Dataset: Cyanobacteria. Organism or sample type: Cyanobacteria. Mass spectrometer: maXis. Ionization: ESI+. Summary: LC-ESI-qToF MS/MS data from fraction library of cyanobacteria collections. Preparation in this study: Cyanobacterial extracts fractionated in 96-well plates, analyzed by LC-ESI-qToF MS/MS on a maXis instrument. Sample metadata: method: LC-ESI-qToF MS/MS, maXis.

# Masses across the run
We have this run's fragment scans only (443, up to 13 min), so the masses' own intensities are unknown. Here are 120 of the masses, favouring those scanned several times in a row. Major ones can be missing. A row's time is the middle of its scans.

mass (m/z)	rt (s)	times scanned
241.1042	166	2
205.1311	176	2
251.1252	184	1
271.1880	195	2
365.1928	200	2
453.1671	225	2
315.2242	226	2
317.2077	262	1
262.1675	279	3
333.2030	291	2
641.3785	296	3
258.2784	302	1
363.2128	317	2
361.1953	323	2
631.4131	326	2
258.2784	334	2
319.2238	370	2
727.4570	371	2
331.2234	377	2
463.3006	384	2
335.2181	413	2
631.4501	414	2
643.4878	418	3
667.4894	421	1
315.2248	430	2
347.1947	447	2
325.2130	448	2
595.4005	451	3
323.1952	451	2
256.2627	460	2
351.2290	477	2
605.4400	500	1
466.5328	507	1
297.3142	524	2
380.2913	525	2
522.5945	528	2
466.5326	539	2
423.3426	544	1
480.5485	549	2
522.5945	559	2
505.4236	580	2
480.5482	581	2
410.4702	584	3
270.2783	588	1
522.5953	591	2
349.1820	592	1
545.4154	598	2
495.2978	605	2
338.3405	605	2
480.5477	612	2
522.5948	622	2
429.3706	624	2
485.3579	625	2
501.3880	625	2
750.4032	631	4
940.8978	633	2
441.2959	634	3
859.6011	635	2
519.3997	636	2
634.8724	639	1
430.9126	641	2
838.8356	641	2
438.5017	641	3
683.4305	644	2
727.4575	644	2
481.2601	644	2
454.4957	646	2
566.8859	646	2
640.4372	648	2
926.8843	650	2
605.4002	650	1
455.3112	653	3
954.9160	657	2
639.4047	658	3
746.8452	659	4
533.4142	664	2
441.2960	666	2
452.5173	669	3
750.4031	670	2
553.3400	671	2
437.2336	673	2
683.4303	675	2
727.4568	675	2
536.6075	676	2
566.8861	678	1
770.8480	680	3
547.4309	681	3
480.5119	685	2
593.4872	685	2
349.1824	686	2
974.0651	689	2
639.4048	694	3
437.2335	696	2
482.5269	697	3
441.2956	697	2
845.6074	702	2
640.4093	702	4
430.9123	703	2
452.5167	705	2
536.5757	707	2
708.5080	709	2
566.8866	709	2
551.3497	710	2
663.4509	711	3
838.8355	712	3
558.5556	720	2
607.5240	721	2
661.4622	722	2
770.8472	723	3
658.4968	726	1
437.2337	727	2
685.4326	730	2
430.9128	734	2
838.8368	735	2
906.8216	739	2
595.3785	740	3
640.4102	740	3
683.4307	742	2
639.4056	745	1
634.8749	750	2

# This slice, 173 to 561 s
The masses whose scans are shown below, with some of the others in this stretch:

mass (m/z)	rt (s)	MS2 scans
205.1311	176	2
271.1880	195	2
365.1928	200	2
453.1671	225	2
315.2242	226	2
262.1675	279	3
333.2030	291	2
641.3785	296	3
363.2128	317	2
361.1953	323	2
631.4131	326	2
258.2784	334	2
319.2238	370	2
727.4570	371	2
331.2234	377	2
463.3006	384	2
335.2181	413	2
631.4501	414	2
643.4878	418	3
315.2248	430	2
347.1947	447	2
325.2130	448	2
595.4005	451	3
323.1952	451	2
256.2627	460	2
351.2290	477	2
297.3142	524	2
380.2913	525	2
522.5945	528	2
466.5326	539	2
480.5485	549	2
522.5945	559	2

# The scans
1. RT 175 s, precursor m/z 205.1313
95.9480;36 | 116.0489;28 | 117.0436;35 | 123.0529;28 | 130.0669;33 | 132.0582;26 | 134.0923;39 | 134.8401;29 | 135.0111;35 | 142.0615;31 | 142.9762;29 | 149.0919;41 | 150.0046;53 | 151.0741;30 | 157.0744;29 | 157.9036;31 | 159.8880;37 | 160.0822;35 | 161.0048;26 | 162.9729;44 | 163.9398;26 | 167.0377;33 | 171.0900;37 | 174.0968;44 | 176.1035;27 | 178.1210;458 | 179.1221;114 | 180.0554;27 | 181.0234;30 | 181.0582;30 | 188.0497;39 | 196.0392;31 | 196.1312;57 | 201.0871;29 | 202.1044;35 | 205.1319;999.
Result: Best ion formula, uncertain: C10H18N2NaO+. A better scan would help confirm this.
Assigned peaks:
- 205.1319 C10H18N2NaO+ (precursor)
- 178.1210 C9H17NNaO+ (HCN lost)
- 176.1035 C9H15NNaO+ (CH3N lost)
- 149.0919 C8H14NaO+ (C2H4N2 lost)
- 134.0923 C7H13NNa+ (C3H5NO lost)
- 123.0529 C4H8N2NaO+ (C6H10 lost)
- 117.0436 C5H6N2Na+ (C5H12O lost)
- 116.0489 C6H7NNa+ (C4H11NO lost)

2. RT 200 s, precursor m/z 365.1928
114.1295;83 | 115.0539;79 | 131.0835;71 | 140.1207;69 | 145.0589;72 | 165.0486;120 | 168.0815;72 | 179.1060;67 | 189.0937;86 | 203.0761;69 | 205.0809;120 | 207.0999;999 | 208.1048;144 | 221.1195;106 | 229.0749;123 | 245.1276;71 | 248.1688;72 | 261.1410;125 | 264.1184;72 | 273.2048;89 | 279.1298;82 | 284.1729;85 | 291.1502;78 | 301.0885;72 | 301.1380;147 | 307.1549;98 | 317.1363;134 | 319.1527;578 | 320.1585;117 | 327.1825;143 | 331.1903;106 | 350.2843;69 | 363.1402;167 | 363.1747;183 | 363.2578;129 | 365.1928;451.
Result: Ion C18H30NaO6+, likely [M+Na]+ of C18H30O6; structure open. A better scan would help confirm this.
Assigned peaks:
- 365.1928 C18H30NaO6+ (precursor)
- 327.1825 C17H27O6+ (CH3Na lost)
- 319.1527 C16H24NaO5+ (C2H6O lost)
- 273.2048 C15H29O4+ (C3HNaO2 lost)
- 221.1195 C13H17O3+
- 115.0539 C9H7+

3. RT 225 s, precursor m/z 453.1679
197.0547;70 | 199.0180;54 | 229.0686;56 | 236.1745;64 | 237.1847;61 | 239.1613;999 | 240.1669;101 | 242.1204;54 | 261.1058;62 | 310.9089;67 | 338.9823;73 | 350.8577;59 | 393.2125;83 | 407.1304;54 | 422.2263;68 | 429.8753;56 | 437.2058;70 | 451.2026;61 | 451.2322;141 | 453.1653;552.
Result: Best ion formula, uncertain: C24H30KO6+. Another ion of the same compound would help confirm this.
Assigned peaks:
- 453.1653 C24H30KO6+ (precursor)
- 261.1058 C17H18K+
- 239.1613 C14H23O3+
- 237.1847 C15H25O2+
- 229.0686 C10H13O6+

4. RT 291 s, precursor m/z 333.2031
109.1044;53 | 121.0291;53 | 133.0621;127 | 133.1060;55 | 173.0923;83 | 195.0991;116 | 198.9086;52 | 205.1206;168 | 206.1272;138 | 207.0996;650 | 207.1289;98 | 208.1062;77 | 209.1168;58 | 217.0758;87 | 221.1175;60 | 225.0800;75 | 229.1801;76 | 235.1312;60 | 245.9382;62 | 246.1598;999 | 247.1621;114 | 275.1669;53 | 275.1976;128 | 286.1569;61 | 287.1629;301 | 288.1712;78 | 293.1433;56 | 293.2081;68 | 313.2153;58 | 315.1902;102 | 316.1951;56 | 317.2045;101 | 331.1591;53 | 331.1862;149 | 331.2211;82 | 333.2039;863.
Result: Best ion formula, uncertain: C18H30NaO4+. A better scan would help confirm this.
Assigned peaks:
- 333.2039 C18H30NaO4+ (precursor)
- 315.1902 C18H28NaO3+ (H2O lost)
- 287.1629 C16H24NaO3+ (C2H6O lost)
- 229.1801 C13H25O3+
- 221.1175 C13H17O3+
- 195.0991 C9H16NaO3+
- 173.0923 C10H14NaO+
- 133.0621 C7H10NaO+
- 121.0291 C7H5O2+

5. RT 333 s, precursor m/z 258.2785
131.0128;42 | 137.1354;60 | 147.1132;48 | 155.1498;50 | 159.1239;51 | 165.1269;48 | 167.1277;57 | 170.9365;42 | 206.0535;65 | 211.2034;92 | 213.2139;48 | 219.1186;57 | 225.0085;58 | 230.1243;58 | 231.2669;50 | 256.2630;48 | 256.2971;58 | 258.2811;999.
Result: Best ion formula, uncertain: C16H36NO+. A better scan would help confirm this.

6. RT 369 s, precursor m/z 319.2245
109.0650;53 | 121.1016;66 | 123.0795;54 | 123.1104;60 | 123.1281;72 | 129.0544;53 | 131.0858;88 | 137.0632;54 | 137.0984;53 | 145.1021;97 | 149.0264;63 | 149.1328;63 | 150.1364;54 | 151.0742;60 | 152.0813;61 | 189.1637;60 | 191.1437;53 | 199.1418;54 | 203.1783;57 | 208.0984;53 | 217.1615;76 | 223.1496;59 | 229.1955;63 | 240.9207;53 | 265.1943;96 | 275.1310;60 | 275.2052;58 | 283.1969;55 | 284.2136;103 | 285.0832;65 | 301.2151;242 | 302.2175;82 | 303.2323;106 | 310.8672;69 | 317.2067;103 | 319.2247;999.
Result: Best ion formula, uncertain: C20H31O3+. A better scan would help confirm this.

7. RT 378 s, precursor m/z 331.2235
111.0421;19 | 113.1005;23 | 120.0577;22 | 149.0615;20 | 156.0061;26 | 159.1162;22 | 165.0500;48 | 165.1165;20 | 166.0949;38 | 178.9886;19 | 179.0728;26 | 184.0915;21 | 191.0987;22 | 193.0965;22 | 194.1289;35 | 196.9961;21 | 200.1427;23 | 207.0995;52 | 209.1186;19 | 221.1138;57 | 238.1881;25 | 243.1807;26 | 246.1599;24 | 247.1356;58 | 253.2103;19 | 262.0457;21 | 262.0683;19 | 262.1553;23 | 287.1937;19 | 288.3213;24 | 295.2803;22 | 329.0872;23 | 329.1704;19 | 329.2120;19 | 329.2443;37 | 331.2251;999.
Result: Best ion formula, uncertain: C16H31N2O5+. The call may need more than this one scan.
Assigned peaks:
- 331.2251 C16H31N2O5+ (precursor)
- 287.1937 C14H27N2O4+ (C2H4O lost)
- 221.1138 C8H17N2O5+
- 207.0995 C7H15N2O5+
- 200.1427 C14H18N+
- 165.0500 C4H9N2O5+
- 159.1162 C12H15+
- 149.0615 C9H9O2+
- 111.0421 C6H7O2+

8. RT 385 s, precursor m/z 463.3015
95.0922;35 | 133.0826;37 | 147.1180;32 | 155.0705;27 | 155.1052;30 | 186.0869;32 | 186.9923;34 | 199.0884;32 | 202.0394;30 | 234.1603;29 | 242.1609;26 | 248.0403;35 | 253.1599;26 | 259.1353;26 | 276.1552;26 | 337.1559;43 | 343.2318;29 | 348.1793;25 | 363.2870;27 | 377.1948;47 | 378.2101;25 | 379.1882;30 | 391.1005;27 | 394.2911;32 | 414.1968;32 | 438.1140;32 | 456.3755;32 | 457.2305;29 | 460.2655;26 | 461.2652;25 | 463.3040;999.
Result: Best ion formula, uncertain: C25H44NaO6+. Another ion of the same compound would help confirm this.

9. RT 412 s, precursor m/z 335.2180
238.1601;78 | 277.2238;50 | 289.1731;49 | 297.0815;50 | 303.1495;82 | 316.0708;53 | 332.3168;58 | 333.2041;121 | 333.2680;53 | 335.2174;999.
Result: Best ion formula, uncertain: C18H32NaO4+. Another ion of the same compound would help confirm this.

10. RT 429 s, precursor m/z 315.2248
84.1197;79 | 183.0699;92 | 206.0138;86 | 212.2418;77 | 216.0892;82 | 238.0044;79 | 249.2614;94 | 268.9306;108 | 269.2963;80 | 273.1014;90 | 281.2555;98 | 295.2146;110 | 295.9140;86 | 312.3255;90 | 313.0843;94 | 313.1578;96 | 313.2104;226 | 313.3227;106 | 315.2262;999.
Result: Best ion formula, uncertain: C14H32N2NaO4+. Another ion of the same compound would help confirm this.

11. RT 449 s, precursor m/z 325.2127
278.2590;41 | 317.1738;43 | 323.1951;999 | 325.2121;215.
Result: Best ion formula, uncertain: C20H30NaO2+. Another ion of the same compound would help confirm this.

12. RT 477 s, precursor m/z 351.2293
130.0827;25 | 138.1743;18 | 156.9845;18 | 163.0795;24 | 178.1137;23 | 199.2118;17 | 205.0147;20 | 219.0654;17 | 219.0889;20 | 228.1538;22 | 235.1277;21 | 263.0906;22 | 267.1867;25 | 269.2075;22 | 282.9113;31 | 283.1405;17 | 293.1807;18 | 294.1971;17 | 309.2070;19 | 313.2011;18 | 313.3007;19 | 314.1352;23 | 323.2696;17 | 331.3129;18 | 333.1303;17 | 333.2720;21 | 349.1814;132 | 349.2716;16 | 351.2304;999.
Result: Composition C22H32NaO2+; not identified further. Another ion of the same compound would help confirm this.

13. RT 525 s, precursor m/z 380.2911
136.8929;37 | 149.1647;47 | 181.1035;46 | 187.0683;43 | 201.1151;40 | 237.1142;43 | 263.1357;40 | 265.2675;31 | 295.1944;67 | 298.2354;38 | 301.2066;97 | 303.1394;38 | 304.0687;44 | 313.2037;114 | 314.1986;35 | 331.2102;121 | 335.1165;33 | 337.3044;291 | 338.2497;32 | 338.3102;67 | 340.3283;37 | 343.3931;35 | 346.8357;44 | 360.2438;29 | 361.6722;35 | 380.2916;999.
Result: Best ion formula, uncertain: C24H39NNaO+. Another ion of the same compound would help confirm this.

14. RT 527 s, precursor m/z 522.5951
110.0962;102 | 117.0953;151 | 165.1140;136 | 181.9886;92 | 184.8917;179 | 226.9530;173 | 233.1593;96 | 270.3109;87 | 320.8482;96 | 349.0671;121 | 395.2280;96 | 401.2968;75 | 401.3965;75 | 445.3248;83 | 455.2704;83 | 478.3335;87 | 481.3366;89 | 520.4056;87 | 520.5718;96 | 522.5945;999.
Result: Best ion formula, uncertain: C36H76N+. A better scan would help confirm this.

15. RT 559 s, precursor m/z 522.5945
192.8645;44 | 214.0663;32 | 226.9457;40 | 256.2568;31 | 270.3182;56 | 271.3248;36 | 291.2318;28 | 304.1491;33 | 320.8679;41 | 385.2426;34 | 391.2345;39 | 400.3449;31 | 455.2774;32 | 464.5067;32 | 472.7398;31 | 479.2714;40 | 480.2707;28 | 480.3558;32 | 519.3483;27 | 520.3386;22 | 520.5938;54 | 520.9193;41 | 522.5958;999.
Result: Best ion formula, uncertain: C36H76N+. A better scan would help confirm this.

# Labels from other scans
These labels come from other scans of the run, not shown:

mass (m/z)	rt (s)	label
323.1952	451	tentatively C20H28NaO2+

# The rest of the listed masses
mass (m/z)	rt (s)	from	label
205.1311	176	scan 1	tentatively C10H18N2NaO+
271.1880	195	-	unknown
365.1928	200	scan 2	probably C18H30O6 [M+Na]+
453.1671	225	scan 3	tentatively C24H30KO6+
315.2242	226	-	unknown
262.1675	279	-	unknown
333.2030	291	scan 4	tentatively C18H30NaO4+
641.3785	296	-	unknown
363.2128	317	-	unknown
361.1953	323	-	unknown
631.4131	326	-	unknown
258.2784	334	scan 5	tentatively C16H36NO+
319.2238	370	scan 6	tentatively C20H31O3+
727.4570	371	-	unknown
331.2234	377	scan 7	tentatively C16H31N2O5+
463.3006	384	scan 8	tentatively C25H44NaO6+, in a PEG-type series, so probably a contaminant
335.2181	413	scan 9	tentatively C18H32NaO4+
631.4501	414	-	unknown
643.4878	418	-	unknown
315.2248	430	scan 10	tentatively C14H32N2NaO4+
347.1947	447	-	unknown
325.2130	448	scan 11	tentatively C20H30NaO2+
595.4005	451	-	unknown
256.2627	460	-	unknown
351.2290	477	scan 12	probably C22H32NaO2+
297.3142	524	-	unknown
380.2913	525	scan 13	tentatively C24H39NNaO+
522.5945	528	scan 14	tentatively C36H76N+
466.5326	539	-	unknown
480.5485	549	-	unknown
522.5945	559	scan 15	tentatively C36H76N+